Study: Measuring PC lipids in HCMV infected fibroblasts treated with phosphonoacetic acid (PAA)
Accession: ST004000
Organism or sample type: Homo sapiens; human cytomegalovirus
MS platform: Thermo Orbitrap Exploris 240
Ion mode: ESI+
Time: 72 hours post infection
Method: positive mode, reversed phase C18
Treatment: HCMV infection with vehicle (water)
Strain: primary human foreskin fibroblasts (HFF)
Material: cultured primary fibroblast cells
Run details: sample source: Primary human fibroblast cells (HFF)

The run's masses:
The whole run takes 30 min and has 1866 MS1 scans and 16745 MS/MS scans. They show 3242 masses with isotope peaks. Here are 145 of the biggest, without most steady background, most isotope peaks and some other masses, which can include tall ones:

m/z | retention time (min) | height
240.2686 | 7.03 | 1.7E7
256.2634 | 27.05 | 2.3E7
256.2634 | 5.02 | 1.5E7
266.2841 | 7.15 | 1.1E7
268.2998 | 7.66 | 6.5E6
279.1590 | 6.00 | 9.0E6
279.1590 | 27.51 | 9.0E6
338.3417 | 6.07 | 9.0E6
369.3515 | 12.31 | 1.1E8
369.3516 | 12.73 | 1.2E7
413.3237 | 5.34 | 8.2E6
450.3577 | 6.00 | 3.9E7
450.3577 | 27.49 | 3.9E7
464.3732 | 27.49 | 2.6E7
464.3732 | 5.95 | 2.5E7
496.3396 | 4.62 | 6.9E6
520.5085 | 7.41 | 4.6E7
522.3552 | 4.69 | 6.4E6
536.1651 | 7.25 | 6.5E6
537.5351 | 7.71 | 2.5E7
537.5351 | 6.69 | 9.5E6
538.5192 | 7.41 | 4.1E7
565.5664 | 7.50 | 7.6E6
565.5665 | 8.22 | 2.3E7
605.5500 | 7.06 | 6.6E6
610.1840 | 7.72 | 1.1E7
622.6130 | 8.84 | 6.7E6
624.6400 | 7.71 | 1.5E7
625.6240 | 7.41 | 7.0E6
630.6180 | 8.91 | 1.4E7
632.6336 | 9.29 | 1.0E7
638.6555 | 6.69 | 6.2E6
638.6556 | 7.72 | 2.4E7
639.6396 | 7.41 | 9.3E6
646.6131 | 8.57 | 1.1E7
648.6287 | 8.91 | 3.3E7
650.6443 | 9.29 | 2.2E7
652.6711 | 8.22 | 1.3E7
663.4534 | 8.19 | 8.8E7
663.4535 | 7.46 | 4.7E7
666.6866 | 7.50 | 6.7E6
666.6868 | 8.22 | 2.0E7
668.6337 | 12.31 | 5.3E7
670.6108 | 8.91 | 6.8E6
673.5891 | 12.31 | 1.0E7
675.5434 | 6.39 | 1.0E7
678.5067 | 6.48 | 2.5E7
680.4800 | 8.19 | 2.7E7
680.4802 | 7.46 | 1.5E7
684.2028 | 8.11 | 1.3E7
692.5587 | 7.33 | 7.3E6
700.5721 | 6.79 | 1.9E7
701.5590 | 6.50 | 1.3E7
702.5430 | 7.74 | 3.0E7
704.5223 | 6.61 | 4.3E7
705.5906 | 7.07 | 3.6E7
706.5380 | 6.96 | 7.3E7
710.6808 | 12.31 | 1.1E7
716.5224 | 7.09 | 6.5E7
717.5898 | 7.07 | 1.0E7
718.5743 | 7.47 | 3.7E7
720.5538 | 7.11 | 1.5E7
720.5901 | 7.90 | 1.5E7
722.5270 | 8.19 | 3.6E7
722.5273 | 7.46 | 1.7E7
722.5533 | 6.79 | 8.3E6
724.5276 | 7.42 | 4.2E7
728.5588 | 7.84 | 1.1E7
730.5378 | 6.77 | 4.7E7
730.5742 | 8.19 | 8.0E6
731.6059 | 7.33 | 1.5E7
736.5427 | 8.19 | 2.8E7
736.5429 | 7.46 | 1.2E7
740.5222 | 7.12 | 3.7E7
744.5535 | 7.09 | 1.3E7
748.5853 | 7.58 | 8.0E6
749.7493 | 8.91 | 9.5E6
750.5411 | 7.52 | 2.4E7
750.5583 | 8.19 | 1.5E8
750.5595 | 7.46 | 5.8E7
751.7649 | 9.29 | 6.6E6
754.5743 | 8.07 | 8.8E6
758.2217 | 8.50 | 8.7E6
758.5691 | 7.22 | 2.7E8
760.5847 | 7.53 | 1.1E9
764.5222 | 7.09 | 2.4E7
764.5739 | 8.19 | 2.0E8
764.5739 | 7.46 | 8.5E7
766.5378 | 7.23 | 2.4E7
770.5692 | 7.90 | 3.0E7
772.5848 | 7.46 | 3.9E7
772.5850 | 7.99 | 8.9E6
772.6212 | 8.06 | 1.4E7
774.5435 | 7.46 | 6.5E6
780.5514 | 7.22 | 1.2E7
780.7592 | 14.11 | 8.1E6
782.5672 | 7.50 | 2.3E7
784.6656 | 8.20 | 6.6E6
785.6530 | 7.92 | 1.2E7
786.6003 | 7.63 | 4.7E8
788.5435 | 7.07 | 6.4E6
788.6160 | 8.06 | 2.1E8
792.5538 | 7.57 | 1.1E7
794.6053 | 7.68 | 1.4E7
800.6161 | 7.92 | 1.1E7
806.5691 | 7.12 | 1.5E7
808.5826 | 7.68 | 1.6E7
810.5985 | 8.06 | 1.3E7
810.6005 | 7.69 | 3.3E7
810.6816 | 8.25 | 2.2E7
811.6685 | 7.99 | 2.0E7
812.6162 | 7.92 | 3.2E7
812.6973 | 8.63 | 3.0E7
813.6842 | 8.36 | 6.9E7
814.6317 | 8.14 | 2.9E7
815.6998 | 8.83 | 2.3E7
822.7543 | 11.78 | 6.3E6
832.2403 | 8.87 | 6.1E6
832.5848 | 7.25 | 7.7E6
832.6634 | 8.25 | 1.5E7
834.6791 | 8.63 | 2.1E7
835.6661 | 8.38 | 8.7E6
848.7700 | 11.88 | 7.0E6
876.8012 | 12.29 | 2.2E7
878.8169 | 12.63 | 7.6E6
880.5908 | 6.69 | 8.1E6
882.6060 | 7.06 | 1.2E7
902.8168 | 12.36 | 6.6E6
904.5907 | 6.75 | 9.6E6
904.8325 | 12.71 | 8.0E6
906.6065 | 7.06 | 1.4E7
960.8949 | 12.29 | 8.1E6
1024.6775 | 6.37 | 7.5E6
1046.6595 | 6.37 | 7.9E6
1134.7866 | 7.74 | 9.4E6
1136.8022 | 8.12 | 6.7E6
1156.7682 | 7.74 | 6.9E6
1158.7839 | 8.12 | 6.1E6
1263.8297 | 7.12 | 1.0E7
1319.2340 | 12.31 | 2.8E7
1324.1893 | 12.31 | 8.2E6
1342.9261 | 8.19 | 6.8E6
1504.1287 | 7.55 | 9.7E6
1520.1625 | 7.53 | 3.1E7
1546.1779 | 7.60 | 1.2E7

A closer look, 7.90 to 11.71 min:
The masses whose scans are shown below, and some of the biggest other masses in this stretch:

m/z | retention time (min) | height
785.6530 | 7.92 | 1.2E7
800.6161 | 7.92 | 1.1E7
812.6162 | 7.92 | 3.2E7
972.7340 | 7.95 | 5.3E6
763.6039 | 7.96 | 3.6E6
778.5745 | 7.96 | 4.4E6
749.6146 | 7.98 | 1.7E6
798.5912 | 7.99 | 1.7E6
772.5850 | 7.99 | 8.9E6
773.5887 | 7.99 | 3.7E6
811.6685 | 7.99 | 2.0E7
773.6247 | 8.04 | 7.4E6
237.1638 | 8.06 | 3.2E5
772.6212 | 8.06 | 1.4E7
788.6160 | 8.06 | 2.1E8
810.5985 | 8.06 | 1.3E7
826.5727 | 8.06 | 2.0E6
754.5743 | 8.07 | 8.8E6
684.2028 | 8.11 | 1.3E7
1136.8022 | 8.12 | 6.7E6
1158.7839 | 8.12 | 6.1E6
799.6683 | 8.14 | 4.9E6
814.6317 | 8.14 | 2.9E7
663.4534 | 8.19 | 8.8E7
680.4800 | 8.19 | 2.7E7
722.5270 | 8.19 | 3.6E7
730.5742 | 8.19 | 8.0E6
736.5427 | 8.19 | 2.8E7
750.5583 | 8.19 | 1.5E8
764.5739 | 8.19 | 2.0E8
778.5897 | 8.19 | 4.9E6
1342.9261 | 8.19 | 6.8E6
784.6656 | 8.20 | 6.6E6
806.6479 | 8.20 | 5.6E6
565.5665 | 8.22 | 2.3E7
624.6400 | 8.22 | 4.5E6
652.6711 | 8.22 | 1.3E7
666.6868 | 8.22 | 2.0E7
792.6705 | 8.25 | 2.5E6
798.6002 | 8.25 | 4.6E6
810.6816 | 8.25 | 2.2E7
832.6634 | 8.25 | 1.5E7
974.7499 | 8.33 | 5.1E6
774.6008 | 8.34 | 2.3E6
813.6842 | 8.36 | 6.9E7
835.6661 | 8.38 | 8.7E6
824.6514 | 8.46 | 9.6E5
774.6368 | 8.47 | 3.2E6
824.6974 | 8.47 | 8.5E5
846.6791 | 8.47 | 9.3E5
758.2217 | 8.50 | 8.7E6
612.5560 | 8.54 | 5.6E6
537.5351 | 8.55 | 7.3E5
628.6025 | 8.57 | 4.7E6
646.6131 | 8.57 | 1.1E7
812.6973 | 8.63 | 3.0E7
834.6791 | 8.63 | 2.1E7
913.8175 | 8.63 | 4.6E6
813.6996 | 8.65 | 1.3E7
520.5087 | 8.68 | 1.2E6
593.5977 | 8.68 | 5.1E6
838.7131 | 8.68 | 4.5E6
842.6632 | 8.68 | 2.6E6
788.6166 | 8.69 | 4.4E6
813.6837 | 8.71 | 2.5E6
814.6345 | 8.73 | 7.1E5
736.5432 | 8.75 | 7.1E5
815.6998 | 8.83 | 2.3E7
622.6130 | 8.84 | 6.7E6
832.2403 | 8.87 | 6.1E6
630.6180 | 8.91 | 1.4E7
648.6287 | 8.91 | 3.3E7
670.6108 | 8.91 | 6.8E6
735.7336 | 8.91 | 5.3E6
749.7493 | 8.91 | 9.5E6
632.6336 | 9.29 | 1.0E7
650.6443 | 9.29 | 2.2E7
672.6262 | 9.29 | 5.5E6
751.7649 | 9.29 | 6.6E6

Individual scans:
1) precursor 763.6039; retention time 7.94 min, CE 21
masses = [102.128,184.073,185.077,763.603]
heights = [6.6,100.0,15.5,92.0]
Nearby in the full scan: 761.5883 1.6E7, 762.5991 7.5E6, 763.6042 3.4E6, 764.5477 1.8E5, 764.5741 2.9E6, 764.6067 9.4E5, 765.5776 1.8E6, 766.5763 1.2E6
Tentatively the lipid PC 34:0 (C42H84NO8P, [M+H]+). The selected precursor is its M+1 isotope peak. (p = 0.61)

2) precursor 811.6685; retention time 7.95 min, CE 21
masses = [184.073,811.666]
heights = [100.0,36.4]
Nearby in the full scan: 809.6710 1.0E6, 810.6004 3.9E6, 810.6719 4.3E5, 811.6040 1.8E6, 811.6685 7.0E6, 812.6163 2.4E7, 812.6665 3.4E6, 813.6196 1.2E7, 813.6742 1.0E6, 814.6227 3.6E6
[M+H]+ of SM 42:3;O2, C47H91N2O6P. (p = 0.94).
Peak formulas, by exact mass: 811.666 C47H92N2O6P+ precursor; 184.073 C5H15NO4P+

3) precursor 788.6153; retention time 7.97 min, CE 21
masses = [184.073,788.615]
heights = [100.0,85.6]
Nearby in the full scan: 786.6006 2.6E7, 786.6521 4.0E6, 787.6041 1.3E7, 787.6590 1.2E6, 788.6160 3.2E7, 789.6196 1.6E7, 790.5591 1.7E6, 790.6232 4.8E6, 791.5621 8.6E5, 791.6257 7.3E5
Likely formula C44H86NO8P ([M+H]+, ion C44H87NO8P+). (p = 0.99). Likely class: Glycerophospholipids.
Peak formulas, by exact mass: 788.615 C44H87NO8P+ precursor; 184.073 C5H15NO4P+

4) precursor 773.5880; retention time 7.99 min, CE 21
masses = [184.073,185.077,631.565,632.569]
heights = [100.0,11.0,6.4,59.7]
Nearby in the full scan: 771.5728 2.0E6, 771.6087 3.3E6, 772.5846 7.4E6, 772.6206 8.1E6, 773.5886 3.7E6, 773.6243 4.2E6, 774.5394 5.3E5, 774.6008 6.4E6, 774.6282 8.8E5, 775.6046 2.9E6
Ion formula C43H83NO8P+; adduct and structure open. (p = 0.98) Likely class: Glycerophospholipids. The selected precursor is its M+1 isotope peak. The spectrum may be mixed.

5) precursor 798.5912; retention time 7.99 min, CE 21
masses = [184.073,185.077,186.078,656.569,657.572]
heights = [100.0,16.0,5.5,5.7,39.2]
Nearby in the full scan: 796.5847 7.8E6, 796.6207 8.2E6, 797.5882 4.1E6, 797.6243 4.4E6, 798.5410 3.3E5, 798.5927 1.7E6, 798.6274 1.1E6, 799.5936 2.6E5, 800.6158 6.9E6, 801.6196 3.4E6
Tentative composition C45H83NO8P+. (p = 0.89) Likely class: Glycerophospholipids. The selected precursor is its M+2 isotope peak.

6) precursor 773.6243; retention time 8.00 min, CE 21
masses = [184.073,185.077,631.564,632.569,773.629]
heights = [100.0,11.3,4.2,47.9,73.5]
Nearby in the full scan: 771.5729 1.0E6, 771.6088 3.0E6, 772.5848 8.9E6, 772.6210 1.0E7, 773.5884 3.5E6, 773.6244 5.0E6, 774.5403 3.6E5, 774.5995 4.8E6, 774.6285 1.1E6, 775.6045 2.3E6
Probably PC O-36:2, C44H86NO7P, as [M+H]+. The selected precursor is its M+1 isotope peak. (p = 0.90)

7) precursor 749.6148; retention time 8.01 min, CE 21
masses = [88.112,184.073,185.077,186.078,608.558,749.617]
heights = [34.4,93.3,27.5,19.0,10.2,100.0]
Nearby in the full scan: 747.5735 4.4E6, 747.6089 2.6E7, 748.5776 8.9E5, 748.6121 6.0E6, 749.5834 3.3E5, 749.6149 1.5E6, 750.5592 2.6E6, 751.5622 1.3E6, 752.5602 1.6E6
Tentative composition C41H86N2O7P+. This ion alone may not settle the call. (p = 0.59).
Peak formulas, by exact mass: 749.617 C41H86N2O7P+ precursor; 184.073 C5H15NO4P+; 88.112 C5H14N+

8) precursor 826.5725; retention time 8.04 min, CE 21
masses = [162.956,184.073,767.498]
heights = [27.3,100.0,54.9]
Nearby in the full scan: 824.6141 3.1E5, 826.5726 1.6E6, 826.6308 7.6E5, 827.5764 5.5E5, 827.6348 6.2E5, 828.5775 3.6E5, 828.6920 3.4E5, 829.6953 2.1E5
Elutes with scan 3, and together they fit one molecule, C44H86NO8P, as [M+H]+ there and [M+K]+ here. Probably PC 36:1, C44H86NO8P, as [M+K]+. This ion alone may not settle the call. (p = 0.88).
Peak formulas, by exact mass: 767.498 C41H77KO8P+ loss of C3H9N; 162.956 C2H5KO4P+

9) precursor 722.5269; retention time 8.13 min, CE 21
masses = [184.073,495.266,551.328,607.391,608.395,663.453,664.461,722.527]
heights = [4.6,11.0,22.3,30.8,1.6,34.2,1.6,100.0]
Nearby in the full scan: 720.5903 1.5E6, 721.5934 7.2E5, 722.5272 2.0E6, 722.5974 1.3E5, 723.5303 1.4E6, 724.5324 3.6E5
Mass differences fit C3H9N to 663.453. Tentative formulas, best first: C45H73NO4P+, score 0.27.

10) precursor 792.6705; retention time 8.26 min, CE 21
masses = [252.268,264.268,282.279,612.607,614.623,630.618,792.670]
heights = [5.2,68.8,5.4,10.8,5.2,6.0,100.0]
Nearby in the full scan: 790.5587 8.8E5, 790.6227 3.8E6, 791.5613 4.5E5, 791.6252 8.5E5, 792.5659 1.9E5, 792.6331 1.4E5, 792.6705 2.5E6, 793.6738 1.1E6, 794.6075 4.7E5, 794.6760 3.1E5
Probably HexCer 42:2;O2, C48H91NO8, as [M+H-H2O]+. (p = 0.82).
Peak formulas, by exact mass: 792.670 C48H90NO7+ precursor; 630.618 C42H80NO2+ loss of C6H10O5; 614.623 C42H80NO+ loss of C6H10O6; 612.607 C42H78NO+ loss of C6H12O6; 282.279 C18H36NO+; 264.268 C18H34N+; 252.268 C17H34N+

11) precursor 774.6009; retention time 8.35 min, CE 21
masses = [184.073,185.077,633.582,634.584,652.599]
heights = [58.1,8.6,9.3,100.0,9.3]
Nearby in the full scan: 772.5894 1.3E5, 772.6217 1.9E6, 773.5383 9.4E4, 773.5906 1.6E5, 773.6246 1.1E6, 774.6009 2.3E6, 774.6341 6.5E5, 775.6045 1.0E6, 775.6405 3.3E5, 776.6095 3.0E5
Ion formula C43H85NO8P+; adduct and structure open.

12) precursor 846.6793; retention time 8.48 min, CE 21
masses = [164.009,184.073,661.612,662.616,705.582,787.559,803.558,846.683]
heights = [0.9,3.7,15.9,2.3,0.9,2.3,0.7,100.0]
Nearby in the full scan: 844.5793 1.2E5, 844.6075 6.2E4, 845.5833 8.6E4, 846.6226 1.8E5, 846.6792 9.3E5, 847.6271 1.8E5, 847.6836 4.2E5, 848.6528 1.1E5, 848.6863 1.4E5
Tentative composition C49H93NNaO8+. (p = 0.50).
Peak formulas, by exact mass: 846.683 C49H93NNaO8+ precursor; 705.582 C47H77O4+

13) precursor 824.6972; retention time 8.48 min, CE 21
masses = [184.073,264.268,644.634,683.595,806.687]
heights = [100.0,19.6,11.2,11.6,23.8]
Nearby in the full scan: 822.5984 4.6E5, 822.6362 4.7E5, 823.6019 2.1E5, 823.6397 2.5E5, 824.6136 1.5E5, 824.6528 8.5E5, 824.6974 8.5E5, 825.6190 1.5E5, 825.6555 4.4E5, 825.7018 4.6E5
Unknown. The spectrum may be mixed.

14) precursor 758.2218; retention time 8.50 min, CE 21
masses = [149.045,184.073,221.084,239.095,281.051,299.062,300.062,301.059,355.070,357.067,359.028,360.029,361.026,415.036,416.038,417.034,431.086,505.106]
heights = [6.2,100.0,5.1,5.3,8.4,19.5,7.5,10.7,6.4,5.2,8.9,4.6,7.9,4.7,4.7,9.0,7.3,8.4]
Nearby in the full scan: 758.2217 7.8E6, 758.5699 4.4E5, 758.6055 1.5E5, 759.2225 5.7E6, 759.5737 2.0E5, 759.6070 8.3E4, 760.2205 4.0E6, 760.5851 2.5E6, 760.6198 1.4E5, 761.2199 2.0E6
Reads as siloxane background ion. A better scan would help confirm this. (p = 0.93)

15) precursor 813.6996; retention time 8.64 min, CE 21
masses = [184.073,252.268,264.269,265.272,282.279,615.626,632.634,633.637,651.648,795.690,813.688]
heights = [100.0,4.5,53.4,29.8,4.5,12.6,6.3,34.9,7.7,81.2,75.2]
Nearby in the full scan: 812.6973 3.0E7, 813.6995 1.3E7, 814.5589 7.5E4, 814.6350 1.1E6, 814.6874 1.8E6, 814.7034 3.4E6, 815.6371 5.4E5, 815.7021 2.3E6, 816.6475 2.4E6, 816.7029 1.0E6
Mass differences fit H2O to 795.690, C6H12O6 to 633.637.

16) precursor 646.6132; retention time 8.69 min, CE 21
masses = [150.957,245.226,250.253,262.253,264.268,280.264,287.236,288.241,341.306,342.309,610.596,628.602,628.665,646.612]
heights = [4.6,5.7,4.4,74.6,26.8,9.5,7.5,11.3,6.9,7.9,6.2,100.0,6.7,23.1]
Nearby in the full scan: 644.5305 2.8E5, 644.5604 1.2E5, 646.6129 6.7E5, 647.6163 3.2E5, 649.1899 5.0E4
Likely formula C42H79NO3 ([M+H]+, ion C42H80NO3+). (p = 0.97). Likely class: Sphingolipids.
Peak formulas, by exact mass: 646.612 C42H80NO3+ precursor; 628.602 C42H78NO2+ loss of H2O; 287.236 C20H31O+; 280.264 C18H34NO+; 264.268 C18H34N+; 262.253 C18H32N+; 250.253 C17H32N+; 245.226 C18H29+

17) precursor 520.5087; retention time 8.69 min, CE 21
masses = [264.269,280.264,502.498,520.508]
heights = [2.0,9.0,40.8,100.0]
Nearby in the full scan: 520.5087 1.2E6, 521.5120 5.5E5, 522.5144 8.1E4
Ion formula C34H66NO2+; adduct and structure open. (p = 0.97).
Peak formulas, by exact mass: 520.508 C34H66NO2+ precursor; 502.498 C34H64NO+ loss of H2O; 280.264 C18H34NO+; 264.269 C18H34N+

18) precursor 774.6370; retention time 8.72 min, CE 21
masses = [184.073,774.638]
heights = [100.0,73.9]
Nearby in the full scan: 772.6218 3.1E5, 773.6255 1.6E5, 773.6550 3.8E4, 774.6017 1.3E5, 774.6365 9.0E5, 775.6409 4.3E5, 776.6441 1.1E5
[M+H]+ of PC O-36:1, C44H88NO7P. (p = 0.99).
Peak formulas, by exact mass: 774.638 C44H89NO7P+ precursor; 184.073 C5H15NO4P+

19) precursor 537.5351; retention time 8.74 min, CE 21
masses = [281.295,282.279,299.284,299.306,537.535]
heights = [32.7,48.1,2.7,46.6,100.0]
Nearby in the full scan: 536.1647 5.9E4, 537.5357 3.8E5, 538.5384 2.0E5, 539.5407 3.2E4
Likely formula C34H68N2O2 ([M+H]+, ion C34H69N2O2+). (p = 0.97). Likely class: Fatty Acyls.
Structure candidates for C34H68N2O2 [M+H]+, most likely first: N-[2-(hexadecanoylamino)ethyl]hexadecanamide, CCCCCCCCCCCCCCCC(=O)NCCNC(=O)CCCCCCCCCCCCCCC: 58%; something else: 42%
Peak formulas, by exact mass: 537.535 C34H69N2O2+ precursor; 299.306 C18H39N2O+; 282.279 C18H36NO+; 281.295 C18H37N2+

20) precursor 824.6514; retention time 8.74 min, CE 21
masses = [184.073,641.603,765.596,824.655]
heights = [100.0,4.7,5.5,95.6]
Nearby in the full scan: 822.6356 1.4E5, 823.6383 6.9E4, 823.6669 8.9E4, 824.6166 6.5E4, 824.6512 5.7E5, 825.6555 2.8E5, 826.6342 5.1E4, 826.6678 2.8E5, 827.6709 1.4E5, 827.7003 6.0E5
[M+H]+ of PC O-40:4, C48H90NO7P (rule-based lipid annotation).
Peak formulas, by exact mass: 824.655 C48H91NO7P+ precursor; 641.603 C47H77+; 184.073 C5H15NO4P+

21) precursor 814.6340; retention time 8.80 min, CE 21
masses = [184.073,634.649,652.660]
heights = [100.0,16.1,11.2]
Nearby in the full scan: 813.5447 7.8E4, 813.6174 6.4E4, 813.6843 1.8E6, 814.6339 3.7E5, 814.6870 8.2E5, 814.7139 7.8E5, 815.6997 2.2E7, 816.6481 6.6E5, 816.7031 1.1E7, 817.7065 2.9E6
Likely formula C46H88NO8P ([M+H]+, ion C46H89NO8P+). (p = 0.97). Likely class: Glycerophospholipids.
Peak formulas, by exact mass: 652.660 C42H86NO3+ loss of C4H3O5P; 634.649 C42H84NO2+ loss of C4H5O6P; 184.073 C5H15NO4P+

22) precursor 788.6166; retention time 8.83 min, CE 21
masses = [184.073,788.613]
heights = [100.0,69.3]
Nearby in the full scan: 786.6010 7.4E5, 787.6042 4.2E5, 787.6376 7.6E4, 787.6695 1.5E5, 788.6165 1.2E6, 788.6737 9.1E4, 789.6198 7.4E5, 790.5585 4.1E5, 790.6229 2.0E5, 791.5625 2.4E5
[M+H]+ of PC 36:1, C44H86NO8P. (p = 0.92).
Peak formulas, by exact mass: 788.613 C44H87NO8P+ precursor; 184.073 C5H15NO4P+

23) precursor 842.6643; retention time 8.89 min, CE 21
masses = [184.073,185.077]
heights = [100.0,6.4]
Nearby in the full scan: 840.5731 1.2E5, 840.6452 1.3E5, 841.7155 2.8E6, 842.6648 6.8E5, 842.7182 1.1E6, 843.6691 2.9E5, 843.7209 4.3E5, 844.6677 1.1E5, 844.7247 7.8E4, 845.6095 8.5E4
Likely formula C48H92NO8P ([M+H]+, ion C48H93NO8P+). (p = 0.99).
Peak formulas, by exact mass: 184.073 C5H15NO4P+

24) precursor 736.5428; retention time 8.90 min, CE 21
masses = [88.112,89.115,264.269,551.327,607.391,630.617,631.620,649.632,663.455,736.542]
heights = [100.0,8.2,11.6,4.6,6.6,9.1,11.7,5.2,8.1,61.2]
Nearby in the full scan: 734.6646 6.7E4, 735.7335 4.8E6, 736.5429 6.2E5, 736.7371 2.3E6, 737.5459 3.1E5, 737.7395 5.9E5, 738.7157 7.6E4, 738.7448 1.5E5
Tentative formulas, best first: C46H75NO4P+, score 0.34. The spectrum may be mixed.

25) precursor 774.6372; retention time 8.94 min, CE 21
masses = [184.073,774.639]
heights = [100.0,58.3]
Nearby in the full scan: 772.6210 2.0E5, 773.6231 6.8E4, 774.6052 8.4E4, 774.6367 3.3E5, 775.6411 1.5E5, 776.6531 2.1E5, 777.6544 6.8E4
ether phosphatidylcholine; PC O-36:1; C44H88NO7P; [M+H]+.
Peak formulas, by exact mass: 774.639 C44H89NO7P+ precursor; 184.073 C5H15NO4P+

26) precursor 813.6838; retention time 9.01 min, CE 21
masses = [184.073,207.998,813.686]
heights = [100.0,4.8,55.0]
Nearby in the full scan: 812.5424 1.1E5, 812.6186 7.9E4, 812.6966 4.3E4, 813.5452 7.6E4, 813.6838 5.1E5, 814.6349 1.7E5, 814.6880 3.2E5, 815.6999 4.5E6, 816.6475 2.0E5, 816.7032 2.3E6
Lipid: SM 42:2;O2 (C47H93N2O6P, [M+H]+).
Peak formulas, by exact mass: 813.686 C47H94N2O6P+ precursor; 184.073 C5H15NO4P+

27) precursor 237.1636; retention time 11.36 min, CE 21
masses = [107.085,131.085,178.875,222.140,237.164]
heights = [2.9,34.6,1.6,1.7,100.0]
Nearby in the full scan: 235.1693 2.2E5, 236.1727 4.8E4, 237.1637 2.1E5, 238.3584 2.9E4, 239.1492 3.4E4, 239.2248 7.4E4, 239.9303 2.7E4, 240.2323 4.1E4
Ion formula C18H21+; adduct and structure open. (p = 0.99).
Peak formulas, by exact mass: 237.164 C18H21+ precursor; 131.085 C10H11+ loss of C8H10; 107.085 C8H11+ loss of C10H10

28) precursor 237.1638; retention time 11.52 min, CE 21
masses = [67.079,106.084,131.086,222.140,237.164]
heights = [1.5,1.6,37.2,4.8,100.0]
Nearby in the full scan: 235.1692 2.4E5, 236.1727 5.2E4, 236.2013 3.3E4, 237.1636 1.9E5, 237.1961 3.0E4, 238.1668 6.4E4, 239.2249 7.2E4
Ion formula C18H21+; adduct and structure open. (p = 0.94).
Peak formulas, by exact mass: 237.164 C18H21+ precursor; 222.140 C17H18+•; 131.086 C10H11+ loss of C8H10

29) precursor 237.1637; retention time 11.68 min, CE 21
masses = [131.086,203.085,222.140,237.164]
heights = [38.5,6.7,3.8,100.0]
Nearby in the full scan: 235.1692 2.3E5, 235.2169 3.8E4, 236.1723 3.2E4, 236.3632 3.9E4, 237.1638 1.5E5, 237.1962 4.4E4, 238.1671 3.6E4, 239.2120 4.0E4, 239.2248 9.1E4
Tentative composition C18H21+. (p = 0.78).
Peak formulas, by exact mass: 237.164 C18H21+ precursor; 131.086 C10H11+ loss of C8H10

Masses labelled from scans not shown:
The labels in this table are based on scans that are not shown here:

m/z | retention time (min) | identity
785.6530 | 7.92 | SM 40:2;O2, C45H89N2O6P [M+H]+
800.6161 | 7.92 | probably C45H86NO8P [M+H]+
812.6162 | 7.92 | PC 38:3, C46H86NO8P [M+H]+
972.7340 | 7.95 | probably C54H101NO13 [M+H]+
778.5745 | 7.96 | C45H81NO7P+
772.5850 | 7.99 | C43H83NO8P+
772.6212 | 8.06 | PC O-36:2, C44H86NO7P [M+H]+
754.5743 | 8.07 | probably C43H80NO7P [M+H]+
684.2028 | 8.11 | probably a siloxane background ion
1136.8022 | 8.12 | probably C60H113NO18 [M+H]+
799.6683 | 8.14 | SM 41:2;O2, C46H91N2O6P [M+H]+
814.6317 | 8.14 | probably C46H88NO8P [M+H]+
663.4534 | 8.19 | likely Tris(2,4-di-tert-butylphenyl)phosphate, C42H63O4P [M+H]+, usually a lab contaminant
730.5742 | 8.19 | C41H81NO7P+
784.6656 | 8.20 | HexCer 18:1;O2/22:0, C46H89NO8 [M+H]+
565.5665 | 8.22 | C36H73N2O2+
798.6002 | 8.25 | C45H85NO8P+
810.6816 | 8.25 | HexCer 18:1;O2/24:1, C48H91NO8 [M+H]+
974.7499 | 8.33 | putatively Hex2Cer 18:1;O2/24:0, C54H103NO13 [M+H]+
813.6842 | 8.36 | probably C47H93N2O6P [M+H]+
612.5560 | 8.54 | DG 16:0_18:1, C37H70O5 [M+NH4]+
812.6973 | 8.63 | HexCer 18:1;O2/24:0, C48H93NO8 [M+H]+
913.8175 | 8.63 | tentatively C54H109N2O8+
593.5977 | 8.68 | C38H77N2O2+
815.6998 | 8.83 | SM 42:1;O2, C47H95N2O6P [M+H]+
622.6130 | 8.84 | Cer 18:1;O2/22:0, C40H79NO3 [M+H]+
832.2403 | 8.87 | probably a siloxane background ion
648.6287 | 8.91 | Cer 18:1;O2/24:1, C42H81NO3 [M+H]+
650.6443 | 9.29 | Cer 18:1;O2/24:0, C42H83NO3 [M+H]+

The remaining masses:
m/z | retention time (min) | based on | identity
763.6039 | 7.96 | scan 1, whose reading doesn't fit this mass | unknown
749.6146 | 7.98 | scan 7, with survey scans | probably an isotope peak of 746.6053, and not the ion that its scan alone suggests
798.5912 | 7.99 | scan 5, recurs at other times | perhaps an isotope peak of C45H83NO8P+ (perhaps background, or a peak's tail)
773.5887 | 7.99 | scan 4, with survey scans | probably an isotope peak of 772.5850
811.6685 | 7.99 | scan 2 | SM 42:3;O2, C47H91N2O6P [M+H]+
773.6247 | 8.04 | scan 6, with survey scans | probably an isotope peak of 772.6212
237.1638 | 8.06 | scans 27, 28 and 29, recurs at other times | C18H21+ (perhaps background, or a peak's tail)
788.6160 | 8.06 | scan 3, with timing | probably [M+H]+ of the molecule that gives 826.5727 (likely PC 36:1)
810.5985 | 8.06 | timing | probably [M+Na]+ of the molecule that gives 826.5727 (likely PC 36:1)
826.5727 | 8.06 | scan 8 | likely PC 36:1, C44H86NO8P [M+K]+
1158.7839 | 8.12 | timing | probably [M+Na]+ of the molecule that gives 1136.8022 (C60H113NO18)
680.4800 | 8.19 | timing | probably [M+NH4]+ of the molecule that gives 663.4534 (likely Tris(2,4-di-tert-butylphenyl)phosphate), usually a lab contaminant
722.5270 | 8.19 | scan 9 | unknown
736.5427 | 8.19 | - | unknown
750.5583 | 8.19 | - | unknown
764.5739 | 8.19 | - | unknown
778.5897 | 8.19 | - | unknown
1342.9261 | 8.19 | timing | probably [2M+NH4]+ of the molecule that gives 663.4534 (likely Tris(2,4-di-tert-butylphenyl)phosphate), usually a lab contaminant
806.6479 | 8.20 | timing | probably [M+Na]+ of the molecule that gives 784.6656 (HexCer 18:1;O2/22:0)
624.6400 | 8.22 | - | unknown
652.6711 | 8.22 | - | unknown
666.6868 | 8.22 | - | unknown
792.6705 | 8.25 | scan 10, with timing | probably [M+H-H2O]+ of the molecule that gives 810.6816 (HexCer 18:1;O2/24:1)
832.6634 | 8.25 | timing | probably [M+Na]+ of the molecule that gives 810.6816 (HexCer 18:1;O2/24:1)
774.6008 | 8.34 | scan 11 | probably C43H85NO8P+
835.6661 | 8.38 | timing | probably [M+Na]+ of the molecule that gives 813.6842 (C47H93N2O6P)
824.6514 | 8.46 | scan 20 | PC O-40:4, C48H90NO7P [M+H]+
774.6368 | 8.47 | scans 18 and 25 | PC O-36:1, C44H88NO7P [M+H]+
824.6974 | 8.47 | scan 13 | unknown
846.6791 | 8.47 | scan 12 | tentatively C49H93NNaO8+
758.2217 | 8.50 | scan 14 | probably a siloxane background ion
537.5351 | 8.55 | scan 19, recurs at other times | probably C34H68N2O2 [M+H]+ (perhaps background, or a peak's tail)
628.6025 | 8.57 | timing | probably [M+H-H2O]+ of the molecule that gives 646.6131 (C42H79NO3)
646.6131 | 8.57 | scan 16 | probably C42H79NO3 [M+H]+
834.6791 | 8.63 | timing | probably [M+Na]+ of the molecule that gives 812.6973 (HexCer 18:1;O2/24:0)
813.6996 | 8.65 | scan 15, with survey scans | probably an isotope peak of 812.6973
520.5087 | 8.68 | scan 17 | C34H66NO2+
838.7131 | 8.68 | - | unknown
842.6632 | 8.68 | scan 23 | probably C48H92NO8P [M+H]+
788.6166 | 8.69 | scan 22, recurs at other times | PC 36:1, C44H86NO8P [M+H]+ (perhaps background, or a peak's tail)
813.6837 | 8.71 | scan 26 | SM 42:2;O2, C47H93N2O6P [M+H]+
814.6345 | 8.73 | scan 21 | probably C46H88NO8P [M+H]+
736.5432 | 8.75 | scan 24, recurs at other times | unknown (perhaps background, or a peak's tail)
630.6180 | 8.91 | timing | probably [M+H-H2O]+ of the molecule that gives 648.6287 (Cer 18:1;O2/24:1)
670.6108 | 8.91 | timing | probably [M+Na]+ of the molecule that gives 648.6287 (Cer 18:1;O2/24:1)
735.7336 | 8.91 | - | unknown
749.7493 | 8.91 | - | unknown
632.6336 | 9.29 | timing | probably [M+H-H2O]+ of the molecule that gives 650.6443 (Cer 18:1;O2/24:0)
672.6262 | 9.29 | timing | probably [M+Na]+ of the molecule that gives 650.6443 (Cer 18:1;O2/24:0)
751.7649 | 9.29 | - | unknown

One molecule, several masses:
- At 8.06 min, 3 masses probably come from one molecule, likely PC 36:1 (C44H86NO8P): 826.5727 [M+K]+, 788.6160 [M+H]+ and 810.5985 [M+Na]+.
- At 8.12 min, 2 masses probably come from one molecule, C60H113NO18: 1136.8022 [M+H]+ and 1158.7839 [M+Na]+.
- At 8.19 min, 3 masses probably come from one molecule, likely Tris(2,4-di-tert-butylphenyl)phosphate (C42H63O4P), usually a lab contaminant: 663.4534 [M+H]+, 680.4800 [M+NH4]+ and 1342.9261 [2M+NH4]+.
- At 8.20 min, 2 masses probably come from one molecule, HexCer 18:1;O2/22:0 (C46H89NO8): 784.6656 [M+H]+ and 806.6479 [M+Na]+.
- At 8.25 min, 3 masses probably come from one molecule, HexCer 18:1;O2/24:1 (C48H91NO8): 810.6816 [M+H]+, 832.6634 [M+Na]+ and 792.6705 [M+H-H2O]+.
- At 8.36 min, 2 masses probably come from one molecule, C47H93N2O6P: 813.6842 [M+H]+ and 835.6661 [M+Na]+.
- At 8.57 min, 2 masses probably come from one molecule, C42H79NO3: 646.6131 [M+H]+ and 628.6025 [M+H-H2O]+.
- At 8.63 min, 2 masses probably come from one molecule, HexCer 18:1;O2/24:0 (C48H93NO8): 812.6973 [M+H]+ and 834.6791 [M+Na]+.
- At 8.91 min, 3 masses probably come from one molecule, Cer 18:1;O2/24:1 (C42H81NO3): 648.6287 [M+H]+, 670.6108 [M+Na]+ and 630.6180 [M+H-H2O]+.
- At 9.29 min, 3 masses probably come from one molecule, Cer 18:1;O2/24:0 (C42H83NO3): 650.6443 [M+H]+, 672.6262 [M+Na]+ and 632.6336 [M+H-H2O]+.